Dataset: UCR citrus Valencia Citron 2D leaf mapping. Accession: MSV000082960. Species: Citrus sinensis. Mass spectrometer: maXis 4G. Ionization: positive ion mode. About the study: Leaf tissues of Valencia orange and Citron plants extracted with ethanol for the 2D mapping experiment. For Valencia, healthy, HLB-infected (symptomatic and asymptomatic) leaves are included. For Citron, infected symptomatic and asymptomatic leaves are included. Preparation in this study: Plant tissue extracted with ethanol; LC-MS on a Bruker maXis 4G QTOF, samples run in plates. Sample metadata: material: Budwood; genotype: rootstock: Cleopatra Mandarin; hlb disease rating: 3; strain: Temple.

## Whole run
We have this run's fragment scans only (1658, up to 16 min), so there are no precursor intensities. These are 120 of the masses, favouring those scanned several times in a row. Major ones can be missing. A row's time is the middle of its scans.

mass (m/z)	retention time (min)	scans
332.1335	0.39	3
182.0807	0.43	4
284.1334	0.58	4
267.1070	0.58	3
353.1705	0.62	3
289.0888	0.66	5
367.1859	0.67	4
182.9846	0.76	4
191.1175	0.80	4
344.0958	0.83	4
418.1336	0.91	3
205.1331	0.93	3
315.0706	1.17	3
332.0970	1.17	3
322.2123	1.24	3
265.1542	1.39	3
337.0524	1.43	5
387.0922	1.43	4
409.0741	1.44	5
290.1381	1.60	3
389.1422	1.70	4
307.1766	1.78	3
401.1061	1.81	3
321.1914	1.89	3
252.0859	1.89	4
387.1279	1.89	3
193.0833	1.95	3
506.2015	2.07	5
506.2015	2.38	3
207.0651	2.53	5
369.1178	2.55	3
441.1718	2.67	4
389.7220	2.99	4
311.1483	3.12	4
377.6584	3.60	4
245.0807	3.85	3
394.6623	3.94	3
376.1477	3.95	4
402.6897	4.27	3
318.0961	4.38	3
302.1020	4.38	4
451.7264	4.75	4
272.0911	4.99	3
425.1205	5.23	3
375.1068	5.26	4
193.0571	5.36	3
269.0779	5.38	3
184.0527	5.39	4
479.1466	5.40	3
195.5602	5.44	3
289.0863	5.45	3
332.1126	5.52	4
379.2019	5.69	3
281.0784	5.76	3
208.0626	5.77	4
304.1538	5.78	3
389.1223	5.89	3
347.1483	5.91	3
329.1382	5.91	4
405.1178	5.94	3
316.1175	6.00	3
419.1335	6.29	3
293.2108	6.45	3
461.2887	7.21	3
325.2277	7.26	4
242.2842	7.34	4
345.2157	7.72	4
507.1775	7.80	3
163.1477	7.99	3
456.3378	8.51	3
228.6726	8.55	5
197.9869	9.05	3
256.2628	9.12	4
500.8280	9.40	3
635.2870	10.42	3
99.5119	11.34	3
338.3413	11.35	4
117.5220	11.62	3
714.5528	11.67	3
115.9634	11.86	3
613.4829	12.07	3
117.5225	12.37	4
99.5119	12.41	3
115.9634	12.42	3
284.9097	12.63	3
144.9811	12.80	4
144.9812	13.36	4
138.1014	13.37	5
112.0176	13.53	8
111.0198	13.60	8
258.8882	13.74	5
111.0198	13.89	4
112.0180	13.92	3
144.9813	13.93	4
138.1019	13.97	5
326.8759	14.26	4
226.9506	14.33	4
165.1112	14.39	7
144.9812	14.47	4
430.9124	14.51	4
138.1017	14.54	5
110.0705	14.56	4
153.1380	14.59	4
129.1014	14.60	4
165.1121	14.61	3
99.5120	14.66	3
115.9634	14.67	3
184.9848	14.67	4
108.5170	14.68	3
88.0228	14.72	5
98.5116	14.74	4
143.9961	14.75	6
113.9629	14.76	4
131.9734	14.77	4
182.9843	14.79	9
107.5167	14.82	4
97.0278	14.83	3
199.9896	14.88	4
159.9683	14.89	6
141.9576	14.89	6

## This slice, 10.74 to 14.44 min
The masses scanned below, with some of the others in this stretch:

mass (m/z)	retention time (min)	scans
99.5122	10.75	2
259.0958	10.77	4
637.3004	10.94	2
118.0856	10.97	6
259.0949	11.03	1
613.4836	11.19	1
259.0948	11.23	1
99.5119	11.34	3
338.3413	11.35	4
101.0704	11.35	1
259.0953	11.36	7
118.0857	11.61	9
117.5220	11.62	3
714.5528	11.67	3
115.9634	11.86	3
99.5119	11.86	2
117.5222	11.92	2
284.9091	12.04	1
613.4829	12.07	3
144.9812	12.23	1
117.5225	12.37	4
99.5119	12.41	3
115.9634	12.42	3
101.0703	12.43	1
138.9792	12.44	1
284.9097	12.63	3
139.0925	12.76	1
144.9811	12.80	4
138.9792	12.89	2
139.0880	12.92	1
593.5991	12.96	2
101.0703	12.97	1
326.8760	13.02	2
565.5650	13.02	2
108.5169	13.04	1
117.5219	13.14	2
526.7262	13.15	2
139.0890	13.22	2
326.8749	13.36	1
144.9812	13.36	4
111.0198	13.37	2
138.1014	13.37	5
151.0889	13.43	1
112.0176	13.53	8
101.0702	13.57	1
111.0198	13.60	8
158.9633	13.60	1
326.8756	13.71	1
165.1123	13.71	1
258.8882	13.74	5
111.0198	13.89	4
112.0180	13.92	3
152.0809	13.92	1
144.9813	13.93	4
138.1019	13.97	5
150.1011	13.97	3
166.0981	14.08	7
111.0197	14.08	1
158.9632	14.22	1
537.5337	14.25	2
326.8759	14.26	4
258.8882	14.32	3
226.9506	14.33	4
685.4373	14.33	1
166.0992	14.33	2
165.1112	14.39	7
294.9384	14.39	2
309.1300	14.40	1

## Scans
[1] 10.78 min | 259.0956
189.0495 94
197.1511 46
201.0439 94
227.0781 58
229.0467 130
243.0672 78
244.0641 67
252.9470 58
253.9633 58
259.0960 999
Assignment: Composition C15H15O4+; not identified further. A better scan would help confirm this.

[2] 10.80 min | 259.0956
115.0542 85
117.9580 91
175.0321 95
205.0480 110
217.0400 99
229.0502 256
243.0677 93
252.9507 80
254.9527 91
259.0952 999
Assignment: Tentative composition C15H15O4+.

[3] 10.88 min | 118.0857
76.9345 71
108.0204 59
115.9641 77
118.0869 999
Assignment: Tentative composition C5H12NO2+.

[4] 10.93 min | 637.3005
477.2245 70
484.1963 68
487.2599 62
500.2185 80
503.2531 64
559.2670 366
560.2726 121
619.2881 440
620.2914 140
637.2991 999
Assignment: Tentative composition C37H41N4O6+. A better scan would help confirm this.
Peak assignments: 559.2670: C35H35N4O3+ (C2H6O3 lost) | 619.2881: C37H39N4O5+ (H2O lost) | 637.2991: C37H41N4O6+ (precursor)
Ranked candidates for C37H40N4O6 [M+H]+: C=CC12C=C(C)C(O)(C=C3N=C(C=C4N=C(C=c5cc(C)c([nH]5)=C1)C(C)=C4C(=CCC=O)CC(=O)OC)C(CCC(=O)OC)=C3C)N2, p=0.07 | C=CC12C=C(C=CCC=O)C(O)(C=C3N=C(C=C4N=C(C=c5cc(C)c([nH]5)=C1)C(C)=C4CCC(=O)OC)C(CCC(=O)OC)=C3C)N2, p=0.05 | something else, p=0.88

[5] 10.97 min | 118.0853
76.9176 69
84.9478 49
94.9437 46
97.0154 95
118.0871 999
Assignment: Composition C5H12NO2+; not identified further. A better scan would help confirm this.

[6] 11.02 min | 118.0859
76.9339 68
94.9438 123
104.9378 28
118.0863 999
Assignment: Composition C5H12NO2+; not identified further. A better scan would help confirm this.

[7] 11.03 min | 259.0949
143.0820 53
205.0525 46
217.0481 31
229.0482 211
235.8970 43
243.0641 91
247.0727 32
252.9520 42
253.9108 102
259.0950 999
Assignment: Tentative composition C15H15O4+.

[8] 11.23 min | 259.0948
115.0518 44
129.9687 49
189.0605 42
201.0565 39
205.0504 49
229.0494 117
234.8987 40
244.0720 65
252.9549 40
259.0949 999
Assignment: Composition C15H15O4+; not identified further. A better scan would help confirm this.

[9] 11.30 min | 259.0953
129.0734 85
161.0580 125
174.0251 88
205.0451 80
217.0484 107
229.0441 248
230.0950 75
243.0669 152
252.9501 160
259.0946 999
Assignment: Composition C15H15O4+; not identified further. A better scan would help confirm this.

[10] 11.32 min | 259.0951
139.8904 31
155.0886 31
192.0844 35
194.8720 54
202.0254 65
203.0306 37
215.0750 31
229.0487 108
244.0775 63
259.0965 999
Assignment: Tentatively Xanthoxyletin, COc1c2c(cc3oc(=O)ccc13)OC(C)(C)C=C2 or a related isomer (C15H14O4, [M+H]+).

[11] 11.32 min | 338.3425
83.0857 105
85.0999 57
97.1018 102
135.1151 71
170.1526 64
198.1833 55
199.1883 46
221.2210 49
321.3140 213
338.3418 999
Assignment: Tentatively the lipid FA 22:1 amide (C22H43NO, [M+H]+).

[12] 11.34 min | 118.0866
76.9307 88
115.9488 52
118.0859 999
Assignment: Composition C5H12NO2+; not identified further.

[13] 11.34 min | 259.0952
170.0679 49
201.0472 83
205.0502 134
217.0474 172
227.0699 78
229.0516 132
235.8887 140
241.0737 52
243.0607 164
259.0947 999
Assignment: Composition C15H15O4+; not identified further. A better scan would help confirm this.

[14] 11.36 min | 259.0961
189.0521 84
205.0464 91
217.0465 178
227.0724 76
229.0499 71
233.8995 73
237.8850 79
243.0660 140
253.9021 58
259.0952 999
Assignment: C15H15O4+; most likely C15H14O4 as [M+H]+. No structure assigned.

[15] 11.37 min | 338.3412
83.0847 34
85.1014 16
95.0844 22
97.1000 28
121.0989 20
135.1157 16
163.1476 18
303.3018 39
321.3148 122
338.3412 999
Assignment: Tentatively the lipid FA 22:1 amide (C22H43NO, [M+H]+).
Peak assignments: 83.0847: C6H11+ | 85.1014: C6H13+ | 95.0844: C7H11+ | 97.1000: C7H13+ | 135.1157: C10H15+ | 163.1476: C12H19+ | 303.3018: C22H39+ (H2O + NH3 lost) | 321.3148: C22H41O+ (NH3 lost) | 338.3412: C22H44NO+ (precursor)

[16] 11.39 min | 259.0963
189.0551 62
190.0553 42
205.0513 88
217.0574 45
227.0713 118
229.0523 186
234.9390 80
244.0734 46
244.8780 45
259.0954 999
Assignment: Composition C15H15O4+; not identified further.

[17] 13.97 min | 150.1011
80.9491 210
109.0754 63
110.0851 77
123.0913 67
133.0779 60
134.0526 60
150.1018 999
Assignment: Tentative composition C8H12N3+.

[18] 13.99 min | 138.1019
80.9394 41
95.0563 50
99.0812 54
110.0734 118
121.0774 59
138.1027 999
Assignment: Tentative composition C7H12N3+.

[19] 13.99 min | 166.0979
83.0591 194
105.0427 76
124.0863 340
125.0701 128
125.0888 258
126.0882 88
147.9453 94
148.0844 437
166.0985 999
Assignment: Tentative composition C8H12N3O+. A better scan would help confirm this.

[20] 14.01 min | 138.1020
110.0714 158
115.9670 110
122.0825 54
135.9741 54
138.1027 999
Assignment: C7H12N3+; most likely C7H11N3 as [M+H]+. No structure assigned.
Peak assignments: 110.0714: C5H8N3+ (C2H4 lost) | 138.1027: C7H12N3+ (precursor)

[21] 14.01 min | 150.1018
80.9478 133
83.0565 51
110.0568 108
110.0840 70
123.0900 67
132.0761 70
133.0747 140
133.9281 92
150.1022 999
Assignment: Tentative composition C8H12N3+. A better scan would help confirm this.

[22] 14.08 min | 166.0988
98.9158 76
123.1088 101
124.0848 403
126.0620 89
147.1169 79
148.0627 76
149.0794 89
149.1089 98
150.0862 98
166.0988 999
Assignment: No confident match or formula.

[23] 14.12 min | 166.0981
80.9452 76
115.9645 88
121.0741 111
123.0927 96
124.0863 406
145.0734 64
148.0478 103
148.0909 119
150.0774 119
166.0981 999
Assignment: C8H12N3O+; most likely C8H11N3O as [M+H]+. No structure assigned. A better scan would help confirm this.
Peak assignments: 123.0927: C7H11N2+ (HNCO lost) | 124.0863: C6H10N3+ (C2H2O lost) | 166.0981: C8H12N3O+ (precursor)

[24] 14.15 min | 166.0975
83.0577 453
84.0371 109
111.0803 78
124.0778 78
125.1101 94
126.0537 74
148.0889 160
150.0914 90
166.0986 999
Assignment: Composition C8H12N3O+; not identified further. A better scan would help confirm this.

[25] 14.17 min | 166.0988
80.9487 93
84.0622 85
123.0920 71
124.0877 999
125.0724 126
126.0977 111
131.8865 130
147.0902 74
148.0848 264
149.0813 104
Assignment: Composition C8H12N3O+; not identified further. A better scan would help confirm this.

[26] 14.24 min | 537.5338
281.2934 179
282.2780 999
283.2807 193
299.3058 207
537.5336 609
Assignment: Tentatively N-[2-(hexadecanoylamino)ethyl]hexadecanamide, CCCCCCCCCCCCCCCC(=O)NCCNC(=O)CCCCCCCCCCCCCCC or a related isomer (C34H68N2O2, [M+H]+). Likely class: Fatty Acyls.
Peak assignments: 281.2934: C18H37N2+ | 282.2780: C18H36NO+ | 299.3058: C18H39N2O+ | 537.5336: C34H69N2O2+ (precursor)

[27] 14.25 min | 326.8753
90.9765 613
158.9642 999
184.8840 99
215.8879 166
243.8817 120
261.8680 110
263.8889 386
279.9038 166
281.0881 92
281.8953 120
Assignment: Reads as inorganic or metal-containing ion. A better scan would help confirm this.

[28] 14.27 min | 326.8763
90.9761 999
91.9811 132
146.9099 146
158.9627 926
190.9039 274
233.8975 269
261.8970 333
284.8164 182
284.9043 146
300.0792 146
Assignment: Reads as inorganic or metal-containing ion. A better scan would help confirm this.

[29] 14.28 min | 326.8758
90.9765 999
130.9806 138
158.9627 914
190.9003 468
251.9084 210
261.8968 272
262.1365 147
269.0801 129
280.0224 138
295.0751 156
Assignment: Reads as inorganic or metal-containing ion. A better scan would help confirm this.

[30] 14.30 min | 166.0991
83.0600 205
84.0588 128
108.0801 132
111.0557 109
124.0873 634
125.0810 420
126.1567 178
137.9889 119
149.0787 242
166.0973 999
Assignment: Tentative composition C8H12N3O+. A better scan would help confirm this.

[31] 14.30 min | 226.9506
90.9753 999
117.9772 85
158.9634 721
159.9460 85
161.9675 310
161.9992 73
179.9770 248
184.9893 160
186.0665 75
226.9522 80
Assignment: Reads as salt cluster ion.

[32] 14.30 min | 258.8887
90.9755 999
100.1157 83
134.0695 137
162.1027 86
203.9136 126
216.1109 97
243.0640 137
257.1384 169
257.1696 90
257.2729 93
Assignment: Likely salt cluster ion: CH5O4Cl2Na3K+. A better scan would help confirm this.

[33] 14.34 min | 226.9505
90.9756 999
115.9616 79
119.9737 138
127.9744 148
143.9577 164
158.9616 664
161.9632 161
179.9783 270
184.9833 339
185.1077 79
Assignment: Reads as salt cluster ion. A better scan would help confirm this.

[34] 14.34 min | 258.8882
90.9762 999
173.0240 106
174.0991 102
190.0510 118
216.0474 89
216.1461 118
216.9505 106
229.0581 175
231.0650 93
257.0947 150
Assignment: Likely salt cluster ion: CH5O4Cl2Na3K+. A better scan would help confirm this.

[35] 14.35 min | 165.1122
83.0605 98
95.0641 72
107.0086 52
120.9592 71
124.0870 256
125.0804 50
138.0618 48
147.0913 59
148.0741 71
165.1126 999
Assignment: Composition C8H13N4+; not identified further. A better scan would help confirm this.

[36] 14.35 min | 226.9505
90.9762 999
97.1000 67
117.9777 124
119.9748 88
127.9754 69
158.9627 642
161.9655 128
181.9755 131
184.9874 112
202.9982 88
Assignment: Reads as salt cluster ion. A better scan would help confirm this.

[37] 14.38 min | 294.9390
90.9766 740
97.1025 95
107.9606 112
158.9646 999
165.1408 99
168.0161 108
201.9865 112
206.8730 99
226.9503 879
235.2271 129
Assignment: Reads as salt cluster ion.

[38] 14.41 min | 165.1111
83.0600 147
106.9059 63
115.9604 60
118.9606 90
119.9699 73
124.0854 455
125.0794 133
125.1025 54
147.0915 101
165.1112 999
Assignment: Tentative composition C6H14N4Na+. The call may need more than this one scan.
Peak assignments: 83.0600: C4H7N2+ (C2H7N2Na lost) | 165.1112: C6H14N4Na+ (precursor)

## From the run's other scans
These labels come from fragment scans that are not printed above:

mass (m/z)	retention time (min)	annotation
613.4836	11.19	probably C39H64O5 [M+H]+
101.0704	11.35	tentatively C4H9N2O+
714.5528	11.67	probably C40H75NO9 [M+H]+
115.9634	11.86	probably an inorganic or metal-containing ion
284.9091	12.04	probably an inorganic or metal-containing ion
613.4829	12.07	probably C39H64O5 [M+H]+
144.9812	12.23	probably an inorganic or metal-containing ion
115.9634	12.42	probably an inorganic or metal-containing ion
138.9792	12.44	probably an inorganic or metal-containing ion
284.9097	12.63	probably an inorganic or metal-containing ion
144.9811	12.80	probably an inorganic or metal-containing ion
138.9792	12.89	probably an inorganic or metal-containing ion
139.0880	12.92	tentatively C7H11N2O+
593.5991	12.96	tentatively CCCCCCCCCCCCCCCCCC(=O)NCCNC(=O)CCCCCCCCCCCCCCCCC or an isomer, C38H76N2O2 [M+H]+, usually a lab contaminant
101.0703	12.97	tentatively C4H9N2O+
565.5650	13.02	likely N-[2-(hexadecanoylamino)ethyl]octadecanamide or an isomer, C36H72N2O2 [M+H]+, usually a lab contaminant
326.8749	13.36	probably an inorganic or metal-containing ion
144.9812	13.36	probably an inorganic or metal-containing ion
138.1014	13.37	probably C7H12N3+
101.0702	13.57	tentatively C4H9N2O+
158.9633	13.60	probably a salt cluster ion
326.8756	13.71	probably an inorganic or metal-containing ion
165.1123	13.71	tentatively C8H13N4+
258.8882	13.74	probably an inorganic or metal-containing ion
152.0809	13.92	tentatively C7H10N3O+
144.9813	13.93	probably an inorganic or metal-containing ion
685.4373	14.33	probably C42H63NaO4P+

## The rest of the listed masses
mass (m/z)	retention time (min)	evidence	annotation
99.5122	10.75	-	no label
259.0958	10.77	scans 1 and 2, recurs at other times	probably C15H15O4+ (perhaps background, or a peak's tail)
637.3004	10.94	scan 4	tentatively C37H41N4O6+
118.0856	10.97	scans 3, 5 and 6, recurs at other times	tentatively C5H12NO2+ (perhaps background, or a peak's tail)
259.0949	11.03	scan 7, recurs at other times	tentatively C15H15O4+ (perhaps background, or a peak's tail)
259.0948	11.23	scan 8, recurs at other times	probably C15H15O4+ (perhaps background, or a peak's tail)
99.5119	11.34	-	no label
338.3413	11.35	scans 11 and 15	tentatively FA 22:1 amide, C22H43NO [M+H]+, usually a lab contaminant
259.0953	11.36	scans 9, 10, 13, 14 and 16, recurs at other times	tentatively Xanthoxyletin or an isomer, C15H14O4 [M+H]+ (perhaps background, or a peak's tail)
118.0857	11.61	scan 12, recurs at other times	probably C5H12NO2+ (perhaps background, or a peak's tail)
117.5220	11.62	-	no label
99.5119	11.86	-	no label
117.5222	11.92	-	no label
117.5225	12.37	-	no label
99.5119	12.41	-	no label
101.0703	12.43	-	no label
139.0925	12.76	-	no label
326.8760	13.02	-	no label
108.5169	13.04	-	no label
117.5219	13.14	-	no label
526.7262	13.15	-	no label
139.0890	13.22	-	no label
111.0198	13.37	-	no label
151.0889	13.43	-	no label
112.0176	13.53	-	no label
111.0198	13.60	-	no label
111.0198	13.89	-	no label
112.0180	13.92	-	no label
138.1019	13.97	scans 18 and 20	probably C7H11N3 [M+H]+
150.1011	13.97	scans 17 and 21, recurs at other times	tentatively C8H12N3+ (perhaps background, or a peak's tail)
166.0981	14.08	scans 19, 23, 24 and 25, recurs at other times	probably C8H11N3O [M+H]+ (perhaps background, or a peak's tail)
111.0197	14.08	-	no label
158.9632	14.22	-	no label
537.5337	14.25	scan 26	tentatively N-[2-(hexadecanoylamino)ethyl]hexadecanamide or an isomer, C34H68N2O2 [M+H]+, usually a lab contaminant
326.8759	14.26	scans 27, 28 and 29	probably an inorganic or metal-containing ion
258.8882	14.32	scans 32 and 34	probably a salt cluster ion
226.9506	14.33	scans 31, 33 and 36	probably a salt cluster ion
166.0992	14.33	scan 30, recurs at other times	tentatively C8H12N3O+ (perhaps background, or a peak's tail)
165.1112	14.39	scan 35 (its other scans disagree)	probably C8H13N4+
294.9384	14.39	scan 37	probably a salt cluster ion
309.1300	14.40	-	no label